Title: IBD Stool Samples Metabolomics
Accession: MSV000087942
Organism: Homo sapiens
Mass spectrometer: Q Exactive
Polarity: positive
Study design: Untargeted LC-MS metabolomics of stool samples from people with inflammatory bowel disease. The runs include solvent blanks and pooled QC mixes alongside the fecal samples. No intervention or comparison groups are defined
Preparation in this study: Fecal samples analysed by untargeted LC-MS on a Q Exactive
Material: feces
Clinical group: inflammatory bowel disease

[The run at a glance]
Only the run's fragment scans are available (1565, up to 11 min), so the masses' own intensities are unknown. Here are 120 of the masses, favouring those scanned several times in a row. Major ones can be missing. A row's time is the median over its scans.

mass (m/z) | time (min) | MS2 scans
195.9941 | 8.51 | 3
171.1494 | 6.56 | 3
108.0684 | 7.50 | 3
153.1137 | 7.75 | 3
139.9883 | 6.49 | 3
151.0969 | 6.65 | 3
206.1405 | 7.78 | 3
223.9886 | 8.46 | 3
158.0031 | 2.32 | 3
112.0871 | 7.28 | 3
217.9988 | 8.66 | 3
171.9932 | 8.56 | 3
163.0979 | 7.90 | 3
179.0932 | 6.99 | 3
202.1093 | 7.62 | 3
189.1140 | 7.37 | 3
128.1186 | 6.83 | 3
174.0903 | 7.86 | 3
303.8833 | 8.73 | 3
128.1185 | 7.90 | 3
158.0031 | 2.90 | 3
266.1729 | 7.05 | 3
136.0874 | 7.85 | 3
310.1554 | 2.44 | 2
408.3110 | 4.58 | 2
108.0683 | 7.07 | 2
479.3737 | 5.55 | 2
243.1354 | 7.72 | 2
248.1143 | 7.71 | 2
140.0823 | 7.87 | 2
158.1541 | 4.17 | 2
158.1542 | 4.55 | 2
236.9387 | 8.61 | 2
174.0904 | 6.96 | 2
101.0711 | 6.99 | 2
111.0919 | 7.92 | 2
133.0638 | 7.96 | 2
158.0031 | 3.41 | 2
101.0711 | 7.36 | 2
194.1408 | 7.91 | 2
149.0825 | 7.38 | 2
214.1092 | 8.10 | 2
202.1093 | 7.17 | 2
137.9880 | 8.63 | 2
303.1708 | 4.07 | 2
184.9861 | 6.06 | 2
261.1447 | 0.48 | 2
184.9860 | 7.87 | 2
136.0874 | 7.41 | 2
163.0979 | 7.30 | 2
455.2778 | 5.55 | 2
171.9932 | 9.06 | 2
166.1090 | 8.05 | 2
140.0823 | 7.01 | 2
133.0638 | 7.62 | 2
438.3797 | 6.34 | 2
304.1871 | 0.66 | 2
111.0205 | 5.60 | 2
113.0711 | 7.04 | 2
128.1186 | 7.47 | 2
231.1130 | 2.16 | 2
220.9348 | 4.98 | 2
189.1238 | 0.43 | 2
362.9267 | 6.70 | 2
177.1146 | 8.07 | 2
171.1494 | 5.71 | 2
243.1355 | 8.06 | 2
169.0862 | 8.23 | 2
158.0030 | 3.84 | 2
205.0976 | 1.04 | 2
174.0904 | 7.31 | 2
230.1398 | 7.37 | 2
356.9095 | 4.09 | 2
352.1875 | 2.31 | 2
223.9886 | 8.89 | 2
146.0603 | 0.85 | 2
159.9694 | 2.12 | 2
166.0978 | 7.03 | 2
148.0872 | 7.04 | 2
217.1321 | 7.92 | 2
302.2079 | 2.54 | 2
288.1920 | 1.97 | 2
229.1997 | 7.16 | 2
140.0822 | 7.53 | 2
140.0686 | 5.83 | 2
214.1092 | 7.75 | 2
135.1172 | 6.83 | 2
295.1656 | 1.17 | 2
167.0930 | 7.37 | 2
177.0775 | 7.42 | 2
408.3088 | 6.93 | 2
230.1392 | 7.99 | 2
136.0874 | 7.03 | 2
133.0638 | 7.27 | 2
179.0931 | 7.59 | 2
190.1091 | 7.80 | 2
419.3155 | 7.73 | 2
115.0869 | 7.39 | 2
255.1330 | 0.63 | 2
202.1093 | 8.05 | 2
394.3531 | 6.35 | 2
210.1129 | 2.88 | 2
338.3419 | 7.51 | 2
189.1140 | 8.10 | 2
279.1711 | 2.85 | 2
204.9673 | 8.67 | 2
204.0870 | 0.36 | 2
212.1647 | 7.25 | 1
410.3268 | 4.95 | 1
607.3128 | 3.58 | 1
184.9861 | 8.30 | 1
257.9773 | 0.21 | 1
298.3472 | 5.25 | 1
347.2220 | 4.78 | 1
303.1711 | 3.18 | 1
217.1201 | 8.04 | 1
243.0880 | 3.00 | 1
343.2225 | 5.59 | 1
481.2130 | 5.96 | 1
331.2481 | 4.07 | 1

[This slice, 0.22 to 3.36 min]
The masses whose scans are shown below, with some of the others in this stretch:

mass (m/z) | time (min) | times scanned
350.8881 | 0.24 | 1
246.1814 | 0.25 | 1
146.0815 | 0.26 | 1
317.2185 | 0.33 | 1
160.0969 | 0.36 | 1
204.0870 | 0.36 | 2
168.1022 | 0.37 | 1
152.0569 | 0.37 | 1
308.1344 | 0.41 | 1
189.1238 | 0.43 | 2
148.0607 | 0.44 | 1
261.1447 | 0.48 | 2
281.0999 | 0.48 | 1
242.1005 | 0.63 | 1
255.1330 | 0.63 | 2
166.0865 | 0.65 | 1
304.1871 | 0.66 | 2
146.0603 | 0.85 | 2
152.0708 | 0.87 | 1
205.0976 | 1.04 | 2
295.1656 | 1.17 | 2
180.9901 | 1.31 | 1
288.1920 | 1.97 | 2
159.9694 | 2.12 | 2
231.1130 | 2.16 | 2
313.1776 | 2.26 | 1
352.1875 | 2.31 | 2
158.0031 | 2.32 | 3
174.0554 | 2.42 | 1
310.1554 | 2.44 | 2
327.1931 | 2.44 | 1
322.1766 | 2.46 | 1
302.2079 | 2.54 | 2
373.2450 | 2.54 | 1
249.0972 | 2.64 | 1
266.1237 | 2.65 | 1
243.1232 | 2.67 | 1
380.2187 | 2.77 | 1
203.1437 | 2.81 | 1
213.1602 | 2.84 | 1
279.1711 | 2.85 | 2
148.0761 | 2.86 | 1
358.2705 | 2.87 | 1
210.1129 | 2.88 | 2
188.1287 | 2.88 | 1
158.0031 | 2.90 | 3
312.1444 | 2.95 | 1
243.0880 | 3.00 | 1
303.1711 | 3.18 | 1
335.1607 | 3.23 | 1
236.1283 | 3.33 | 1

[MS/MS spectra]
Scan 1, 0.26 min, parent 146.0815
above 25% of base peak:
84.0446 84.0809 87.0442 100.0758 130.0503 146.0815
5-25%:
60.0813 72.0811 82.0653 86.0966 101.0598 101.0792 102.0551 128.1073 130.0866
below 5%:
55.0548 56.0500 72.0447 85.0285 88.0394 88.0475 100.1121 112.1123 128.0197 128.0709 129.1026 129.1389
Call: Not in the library, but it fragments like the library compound (CC(O)CNC(C)C(=O)O) offset by -2.0157 = -H2. That gives C6H11NO3 ([M+H]+). Probably two fewer hydrogens (one more ring or double bond); the site is not known. The link is tentative.
Annotated peaks: m/z 146.0815 precursor; m/z 130.0503 C5H8NO3+; m/z 128.0709 C6H10NO2+; m/z 102.0551 C4H8NO2+; m/z 100.0758 C5H10NO+; m/z 84.0809 C5H10N+; m/z 84.0446 C4H6NO+; m/z 82.0653 C5H8N+; m/z 72.0811 C4H10N+; m/z 56.0500 C3H6N+

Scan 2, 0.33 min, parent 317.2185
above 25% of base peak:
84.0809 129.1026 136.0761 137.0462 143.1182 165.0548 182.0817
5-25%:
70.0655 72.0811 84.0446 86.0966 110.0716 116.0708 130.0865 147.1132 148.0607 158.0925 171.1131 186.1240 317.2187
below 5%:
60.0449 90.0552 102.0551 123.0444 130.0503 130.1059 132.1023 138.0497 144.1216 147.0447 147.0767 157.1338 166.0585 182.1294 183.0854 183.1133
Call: Likely formula C14H28N4O4 ([M+H]+, ion C14H29N4O4+). Class: Polypeptides.
Annotated peaks: m/z 317.2187 precursor; m/z 186.1240 C8H16N3O2+; m/z 171.1131 C8H15N2O2+; m/z 165.0548 C9H9O3+; m/z 158.0925 C6H12N3O2+; m/z 157.1338 C8H17N2O+; m/z 148.0607 C5H10NO4+; m/z 147.1132 C6H15N2O2+; m/z 143.1182 C7H15N2O+; m/z 137.0462 C5H5N4O+; m/z 136.0761 C8H10NO+; m/z 132.1023 C6H14NO2+; m/z 130.0865 C6H12NO2+; m/z 130.0503 C5H8NO3+; m/z 129.1026 C6H13N2O+; m/z 116.0708 C5H10NO2+; m/z 110.0716 C5H8N3+; m/z 86.0966 C5H12N+; m/z 84.0809 C5H10N+; m/z 84.0446 C4H6NO+; m/z 72.0811 C4H10N+; m/z 70.0655 C4H8N+
Structure candidates for C14H28N4O4 [M+H]+, most likely first: glycylisoleucyllysine, CCC(C)C(NC(=O)CN)C(=O)NC(CCCCN)C(=O)O (6%); leucylglycyllysine, CC(C)CC(N)C(=O)NCC(=O)NC(CCCCN)C(=O)O (3%); isoleucylglycyllysine, CCC(C)C(N)C(=O)NCC(=O)NC(CCCCN)C(=O)O (3%); something else (88%)

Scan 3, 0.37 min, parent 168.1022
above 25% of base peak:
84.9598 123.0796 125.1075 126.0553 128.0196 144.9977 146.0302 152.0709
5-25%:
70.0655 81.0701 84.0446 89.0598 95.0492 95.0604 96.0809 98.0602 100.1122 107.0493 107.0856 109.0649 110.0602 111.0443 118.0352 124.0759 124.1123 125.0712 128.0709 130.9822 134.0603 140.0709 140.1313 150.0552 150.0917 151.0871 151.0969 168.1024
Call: Ion formula C9H14NO2+; adduct and structure open.
Annotated peaks: m/z 168.1024 precursor; m/z 152.0709 C8H10NO2+; m/z 150.0917 C9H12NO+; m/z 140.0709 C7H10NO2+; m/z 134.0603 C8H8NO+; m/z 128.0709 C6H10NO2+; m/z 126.0553 C6H8NO2+; m/z 124.1123 C8H14N+; m/z 124.0759 C7H10NO+; m/z 111.0443 C6H7O2+; m/z 110.0602 C6H8NO+; m/z 109.0649 C7H9O+; m/z 107.0856 C8H11+; m/z 107.0493 C7H7O+; m/z 98.0602 C5H8NO+; m/z 96.0809 C6H10N+; m/z 95.0492 C6H7O+; m/z 84.0446 C4H6NO+; m/z 81.0701 C6H9+; m/z 70.0655 C4H8N+
Structure candidates for C9H13NO2 [M+H]+, most likely first: pyrithyldione, CCC1(CC)C(=O)C=CN=C1O (12%); something else (88%)

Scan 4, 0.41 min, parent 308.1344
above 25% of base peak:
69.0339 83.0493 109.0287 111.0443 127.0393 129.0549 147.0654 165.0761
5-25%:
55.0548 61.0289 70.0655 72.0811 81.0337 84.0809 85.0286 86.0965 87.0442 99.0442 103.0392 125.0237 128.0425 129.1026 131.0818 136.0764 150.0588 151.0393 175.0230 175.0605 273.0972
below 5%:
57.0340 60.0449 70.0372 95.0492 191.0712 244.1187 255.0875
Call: Likely formula C12H18O8 ([M+NH4]+, ion C12H22NO8+).
Annotated peaks: m/z 273.0972 C12H17O7+; m/z 255.0875 C12H15O6+; m/z 191.0712 C11H11O3+; m/z 175.0605 C7H11O5+; m/z 165.0761 C6H13O5+; m/z 151.0393 C8H7O3+; m/z 147.0654 C6H11O4+; m/z 129.0549 C6H9O3+; m/z 127.0393 C6H7O3+; m/z 125.0237 C6H5O3+; m/z 111.0443 C6H7O2+; m/z 109.0287 C6H5O2+; m/z 103.0392 C4H7O3+; m/z 99.0442 C5H7O2+; m/z 95.0492 C6H7O+; m/z 87.0442 C4H7O2+; m/z 85.0286 C4H5O2+; m/z 83.0493 C5H7O+; m/z 81.0337 C5H5O+; m/z 69.0339 C4H5O+; m/z 61.0289 C2H5O2+; m/z 57.0340 C3H5O+; m/z 55.0548 C4H7+

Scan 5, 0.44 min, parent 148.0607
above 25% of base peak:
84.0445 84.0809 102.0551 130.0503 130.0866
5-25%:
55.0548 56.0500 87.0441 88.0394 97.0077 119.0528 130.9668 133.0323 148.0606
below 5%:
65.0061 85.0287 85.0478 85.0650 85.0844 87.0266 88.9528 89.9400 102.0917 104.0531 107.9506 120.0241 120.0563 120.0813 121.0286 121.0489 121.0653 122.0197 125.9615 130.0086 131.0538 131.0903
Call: Ion formula C5H10NO4+; adduct and structure open. May be an in-source fragment.
Annotated peaks: m/z 148.0606 precursor; m/z 130.0503 C5H8NO3+; m/z 102.0551 C4H8NO2+; m/z 88.0394 C3H6NO2+; m/z 87.0441 C4H7O2+; m/z 84.0445 C4H6NO+; m/z 56.0500 C3H6N+; m/z 55.0548 C4H7+

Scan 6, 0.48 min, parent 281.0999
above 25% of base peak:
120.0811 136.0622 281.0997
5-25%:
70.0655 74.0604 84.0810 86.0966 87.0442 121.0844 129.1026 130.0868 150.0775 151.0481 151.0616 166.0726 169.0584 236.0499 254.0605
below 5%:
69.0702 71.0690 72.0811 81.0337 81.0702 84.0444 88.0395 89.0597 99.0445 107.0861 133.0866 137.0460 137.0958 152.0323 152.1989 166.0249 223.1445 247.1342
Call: By mass alone: 166.0726 C6H8N5O+, 151.0616 C6H7N4O+, 150.0775 C6H8N5+, 136.0622 C5H6N5+, 130.0868 C6H12NO2+, 129.1026 C6H13N2O+, 120.0811 C8H10N+, 87.0442 C4H7O2+, 86.0966 C5H12N+, 84.0810 C5H10N+, 74.0604 C3H8NO+, 70.0655 C4H8N+. Possible markers: 136.0622 (protonated adenine), 120.0811 (phenylalanine immonium). Candidate ion formulas, none certain: C10H13N6O4+, score 0.23.

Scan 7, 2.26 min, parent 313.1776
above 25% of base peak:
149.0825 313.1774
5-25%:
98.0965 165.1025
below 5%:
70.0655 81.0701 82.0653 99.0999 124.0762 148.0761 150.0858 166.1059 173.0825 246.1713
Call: C16H20N6O, seen as [M+H]+. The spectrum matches Tofacitinib, CC1CCN(C(=O)CC#N)CC1N(C)c1ncnc2[nH]ccc12 (MSI level 2). Class: Organoheterocyclic compounds / Piperidines.
Annotated peaks: m/z 313.1774 precursor; m/z 246.1713 C13H20N5+ from *N1CCC(C)C(N(C)c2ncnc3[nH]ccc23)C1; m/z 173.0825 C9H9N4+; m/z 165.1025 C9H13N2O+ from *C1CN(C(=O)CC#N)CCC1C; m/z 149.0825 C7H9N4+ from *N(C)c1ncnc2[nH]ccc12; m/z 148.0761 C9H10NO+; m/z 124.0762 C7H10NO+; m/z 98.0965 C6H12N+; m/z 82.0653 C5H8N+; m/z 81.0701 C6H9+

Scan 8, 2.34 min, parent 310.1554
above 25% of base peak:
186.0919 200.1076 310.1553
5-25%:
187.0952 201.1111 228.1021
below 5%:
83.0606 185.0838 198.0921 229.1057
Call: Likely formula C18H19N3O2 ([M+H]+, ion C18H20N3O2+). Class: Indoles and derivatives.
Annotated peaks: m/z 310.1553 precursor; m/z 228.1021 C14H14NO2+; m/z 200.1076 C13H14NO+; m/z 186.0919 C12H12NO+
Structure candidates for C18H19N3O2 [M+H]+, most likely first: Cc1nccn1CC1CCc2c(c3cccc(O)c3n2C)C1=O (27%); Cc1nccn1CC1CCc2c(c3ccc(O)cc3n2C)C1=O (13%); Cc1nccn1CC1CCc2c(c3cc(O)ccc3n2C)C1=O (10%); something else (50%)

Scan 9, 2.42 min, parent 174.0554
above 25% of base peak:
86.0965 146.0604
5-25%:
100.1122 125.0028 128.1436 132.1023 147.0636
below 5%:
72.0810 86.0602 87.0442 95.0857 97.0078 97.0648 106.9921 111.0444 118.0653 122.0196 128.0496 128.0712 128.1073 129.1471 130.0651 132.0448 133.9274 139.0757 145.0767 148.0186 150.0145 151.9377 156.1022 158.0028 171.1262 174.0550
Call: Likely formula C10H7NO2 ([M+H]+, ion C10H8NO2+).
Annotated peaks: m/z 174.0550 precursor; m/z 146.0604 C9H8NO+
Structure candidates for C10H7NO2 [M+H]+, most likely first: 2-quinolinecarboxylic acid, O=C(O)c1ccc2ccccc2n1 (32%); something else (68%)

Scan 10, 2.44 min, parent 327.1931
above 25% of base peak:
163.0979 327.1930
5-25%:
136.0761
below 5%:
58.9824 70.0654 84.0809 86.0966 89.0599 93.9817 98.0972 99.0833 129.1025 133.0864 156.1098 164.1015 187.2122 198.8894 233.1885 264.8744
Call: Likely formula C17H22N6O ([M+H]+, ion C17H23N6O+).
Annotated peaks: m/z 327.1930 precursor; m/z 163.0979 C8H11N4+; m/z 136.0761 C8H10NO+; m/z 129.1025 C6H13N2O+; m/z 98.0972 C6H12N+; m/z 86.0966 C5H12N+; m/z 84.0809 C5H10N+; m/z 70.0654 C4H8N+
Structure candidates for C17H22N6O [M+H]+, most likely first: [C-]#[N+]CC(=O)N1CCC(C)C(N(C)c2ncnc3[nH]c(C)cc23)C1 (13%); CC1CCN(C(=O)CC#N)CC1N(C)c1ncnc2c1ccn2C (8%); Cc1nc(N(C)C2CN(C(=O)CC#N)CCC2C)c2cc[nH]c2n1 (3%); Cc1cc2c(N(C)C3CN(C(=O)CC#N)CCC3C)ncnc2[nH]1 (3%); something else (73%)

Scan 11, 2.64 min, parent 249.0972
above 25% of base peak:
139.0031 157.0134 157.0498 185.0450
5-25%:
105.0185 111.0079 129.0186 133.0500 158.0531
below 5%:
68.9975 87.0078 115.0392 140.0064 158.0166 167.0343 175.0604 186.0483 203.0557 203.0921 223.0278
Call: Likely formula C10H16O7 ([M+H]+, ion C10H17O7+). Class: Carboxylic acids and derivatives.
Annotated peaks: m/z 185.0450 C8H9O5+; m/z 157.0498 C7H9O4+; m/z 133.0500 C5H9O4+; m/z 129.0186 C5H5O4+; m/z 111.0079 C5H3O3+; m/z 105.0185 C3H5O4+

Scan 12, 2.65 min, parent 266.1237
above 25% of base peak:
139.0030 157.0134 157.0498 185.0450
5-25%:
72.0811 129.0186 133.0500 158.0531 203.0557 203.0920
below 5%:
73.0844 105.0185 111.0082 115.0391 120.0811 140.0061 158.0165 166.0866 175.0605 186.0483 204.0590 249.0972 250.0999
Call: Comes out with scan 11, and together they fit one molecule, C10H16O7, as [M+H]+ there and [M+NH4]+ here. The ion is then C10H20NO7+.
Annotated peaks: m/z 249.0972 C10H17O7+; m/z 203.0920 C9H15O5+; m/z 203.0557 C8H11O6+; m/z 185.0450 C8H9O5+; m/z 157.0498 C7H9O4+; m/z 133.0500 C5H9O4+; m/z 129.0186 C5H5O4+
Structure candidates for C10H16O7 [M+NH4]+, most likely first: CCOC(=O)CC(O)(CC(=O)OCC)C(=O)O (24%); 5-ethoxy-3-ethoxycarbonyl-3-hydroxy-5-oxopentanoic acid, CCOC(=O)CC(O)(CC(=O)O)C(=O)OCC (18%); 2-ethoxy-3-(2-ethoxy-2-oxoethyl)butanedioic acid, CCOC(=O)CC(C(=O)O)C(OCC)C(=O)O (4%); 2-ethoxy-2-(2-ethoxy-2-oxoethyl)butanedioic acid, CCOC(=O)CC(CC(=O)O)(OCC)C(=O)O (3%); something else (51%)

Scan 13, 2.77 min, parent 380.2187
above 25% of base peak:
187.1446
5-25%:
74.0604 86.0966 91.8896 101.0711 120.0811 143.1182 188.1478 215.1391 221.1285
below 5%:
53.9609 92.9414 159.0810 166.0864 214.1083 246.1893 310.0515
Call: Likely formula C19H29N3O5 ([M+H]+, ion C19H30N3O5+). Class: Polypeptides.
Annotated peaks: m/z 221.1285 C12H17N2O2+; m/z 215.1391 C10H19N2O3+; m/z 214.1083 C10H16NO4+; m/z 187.1446 C9H19N2O2+; m/z 166.0864 C9H12NO2+; m/z 159.0810 C11H11O+; m/z 143.1182 C7H15N2O+; m/z 120.0811 C8H10N+; m/z 101.0711 C4H9N2O+; m/z 86.0966 C5H12N+; m/z 74.0604 C3H8NO+
Structure candidates for C19H29N3O5 [M+H]+, most likely first: Thr-Ile-Phe, CCC(C)C(NC(=O)C(N)C(C)O)C(=O)NC(Cc1ccccc1)C(=O)O (44%); Thr-Leu-Phe, CC(C)CC(NC(=O)C(N)C(C)O)C(=O)NC(Cc1ccccc1)C(=O)O (7%); something else (49%)

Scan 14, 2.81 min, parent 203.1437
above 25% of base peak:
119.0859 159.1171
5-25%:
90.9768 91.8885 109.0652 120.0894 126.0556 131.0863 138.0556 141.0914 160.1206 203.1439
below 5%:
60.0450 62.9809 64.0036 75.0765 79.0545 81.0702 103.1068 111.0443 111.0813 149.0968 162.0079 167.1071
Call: Ion formula C14H19O+; adduct and structure open. A better scan would help confirm this.
Annotated peaks: m/z 203.1439 precursor; m/z 159.1171 C12H15+; m/z 149.0968 C10H13O+; m/z 131.0863 C10H11+; m/z 119.0859 C9H11+; m/z 109.0652 C7H9O+; m/z 79.0545 C6H7+

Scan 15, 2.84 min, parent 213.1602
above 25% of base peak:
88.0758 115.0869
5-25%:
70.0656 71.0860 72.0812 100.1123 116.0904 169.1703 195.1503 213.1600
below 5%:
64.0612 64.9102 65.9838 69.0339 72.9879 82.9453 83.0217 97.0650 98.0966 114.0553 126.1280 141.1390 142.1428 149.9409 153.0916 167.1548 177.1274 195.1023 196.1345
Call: Ion formula C11H21N2O2+; adduct and structure open.
Annotated peaks: m/z 213.1600 precursor; m/z 195.1503 C11H19N2O+; m/z 169.1703 C10H21N2+; m/z 126.1280 C8H16N+; m/z 115.0869 C5H11N2O+; m/z 100.1123 C6H14N+; m/z 88.0758 C4H10NO+; m/z 72.0812 C4H10N+; m/z 71.0860 C5H11+; m/z 70.0656 C4H8N+

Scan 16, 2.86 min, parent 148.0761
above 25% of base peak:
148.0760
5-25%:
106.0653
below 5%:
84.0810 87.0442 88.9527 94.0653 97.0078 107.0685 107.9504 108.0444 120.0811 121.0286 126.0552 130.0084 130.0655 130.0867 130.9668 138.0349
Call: Likely formula C9H9NO ([M+H]+, ion C9H10NO+).
Annotated peaks: m/z 148.0760 precursor; m/z 130.0655 C9H8N+; m/z 120.0811 C8H10N+; m/z 108.0444 C6H6NO+; m/z 106.0653 C7H8N+; m/z 94.0653 C6H8N+
Structure candidates for C9H9NO [M+H]+, most likely first: O=C1CCc2ccccc2N1 (16%); Indole-3-carbinol, OCc1c[nH]c2ccccc12 (6%); something else (78%)

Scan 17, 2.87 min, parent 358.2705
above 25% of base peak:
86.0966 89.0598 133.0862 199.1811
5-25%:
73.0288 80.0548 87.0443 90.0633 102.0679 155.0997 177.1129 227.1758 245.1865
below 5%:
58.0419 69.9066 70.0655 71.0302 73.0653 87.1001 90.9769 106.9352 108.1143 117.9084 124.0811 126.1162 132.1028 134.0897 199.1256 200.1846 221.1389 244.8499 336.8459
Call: Likely formula C18H35N3O4 ([M+H]+, ion C18H36N3O4+).
Annotated peaks: m/z 245.1865 C12H25N2O3+; m/z 227.1758 C12H23N2O2+; m/z 199.1811 C11H23N2O+; m/z 87.0443 C4H7O2+; m/z 86.0966 C5H12N+; m/z 73.0288 C3H5O2+

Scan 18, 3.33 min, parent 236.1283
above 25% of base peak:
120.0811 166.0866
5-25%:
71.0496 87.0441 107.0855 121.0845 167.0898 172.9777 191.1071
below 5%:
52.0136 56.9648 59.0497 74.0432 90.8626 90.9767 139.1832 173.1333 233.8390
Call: Tentative: Phe-C4:0 (C13H17NO3, [M+H]+), CCCC(=O)NC(Cc1ccccc1)C(=O)O, or a close isomer.
Annotated peaks: m/z 166.0866 C9H12NO2+; m/z 120.0811 C8H10N+; m/z 71.0496 C4H7O+

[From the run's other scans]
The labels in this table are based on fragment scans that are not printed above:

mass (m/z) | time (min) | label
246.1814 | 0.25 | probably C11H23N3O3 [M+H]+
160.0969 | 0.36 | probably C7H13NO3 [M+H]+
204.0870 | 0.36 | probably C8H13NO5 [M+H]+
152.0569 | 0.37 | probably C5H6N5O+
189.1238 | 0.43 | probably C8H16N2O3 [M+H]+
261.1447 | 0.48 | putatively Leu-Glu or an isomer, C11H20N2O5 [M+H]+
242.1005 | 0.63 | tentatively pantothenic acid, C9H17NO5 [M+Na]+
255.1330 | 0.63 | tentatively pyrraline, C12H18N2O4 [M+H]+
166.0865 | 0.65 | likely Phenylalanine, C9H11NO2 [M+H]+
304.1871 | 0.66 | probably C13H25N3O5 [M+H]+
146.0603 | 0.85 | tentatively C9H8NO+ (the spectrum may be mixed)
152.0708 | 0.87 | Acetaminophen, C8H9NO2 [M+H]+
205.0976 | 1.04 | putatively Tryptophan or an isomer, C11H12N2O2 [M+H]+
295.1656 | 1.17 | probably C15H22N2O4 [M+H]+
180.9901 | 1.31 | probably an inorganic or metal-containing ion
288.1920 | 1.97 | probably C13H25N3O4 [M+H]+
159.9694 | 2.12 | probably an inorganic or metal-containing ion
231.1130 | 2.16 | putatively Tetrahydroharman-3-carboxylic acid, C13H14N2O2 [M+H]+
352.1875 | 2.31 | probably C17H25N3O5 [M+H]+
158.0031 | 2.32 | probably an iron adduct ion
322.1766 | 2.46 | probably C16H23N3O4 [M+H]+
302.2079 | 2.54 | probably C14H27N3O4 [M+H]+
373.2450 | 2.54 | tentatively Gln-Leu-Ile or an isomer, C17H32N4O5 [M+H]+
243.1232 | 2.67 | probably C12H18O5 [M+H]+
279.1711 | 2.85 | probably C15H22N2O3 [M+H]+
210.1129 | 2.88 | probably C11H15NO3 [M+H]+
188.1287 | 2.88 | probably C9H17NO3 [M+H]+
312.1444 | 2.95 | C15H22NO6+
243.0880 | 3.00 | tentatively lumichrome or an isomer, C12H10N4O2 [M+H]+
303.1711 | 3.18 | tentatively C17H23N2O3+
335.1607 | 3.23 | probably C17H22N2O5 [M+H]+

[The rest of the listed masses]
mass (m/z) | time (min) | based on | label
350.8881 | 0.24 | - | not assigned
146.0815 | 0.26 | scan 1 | probably C6H11NO3 [M+H]+
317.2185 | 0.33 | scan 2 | probably C14H28N4O4 [M+H]+
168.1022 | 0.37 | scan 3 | C9H14NO2+
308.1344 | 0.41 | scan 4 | probably C12H18O8 [M+NH4]+
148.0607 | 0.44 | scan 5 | C5H10NO4+
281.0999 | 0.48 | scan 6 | not assigned
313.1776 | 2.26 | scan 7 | putatively Tofacitinib, C16H20N6O [M+H]+
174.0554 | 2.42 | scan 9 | probably C10H7NO2 [M+H]+
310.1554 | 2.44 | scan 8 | probably C18H19N3O2 [M+H]+
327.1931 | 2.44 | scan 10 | probably C17H22N6O [M+H]+
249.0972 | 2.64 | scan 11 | probably C10H16O7 [M+H]+
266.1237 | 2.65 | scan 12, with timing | probably [M+NH4]+ of the molecule that gives 249.0972 (C10H16O7)
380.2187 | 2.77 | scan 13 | probably C19H29N3O5 [M+H]+
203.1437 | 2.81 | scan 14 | probably C14H19O+
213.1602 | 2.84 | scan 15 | C11H21N2O2+
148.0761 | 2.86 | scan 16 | probably C9H9NO [M+H]+
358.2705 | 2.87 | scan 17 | probably C18H35N3O4 [M+H]+
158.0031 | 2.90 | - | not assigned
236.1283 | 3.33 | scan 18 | tentatively Phe-C4:0 or an isomer, C13H17NO3 [M+H]+

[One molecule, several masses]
- At 2.64 min, 2 masses probably come from one molecule, C10H16O7: 249.0972 [M+H]+ and 266.1237 [M+NH4]+.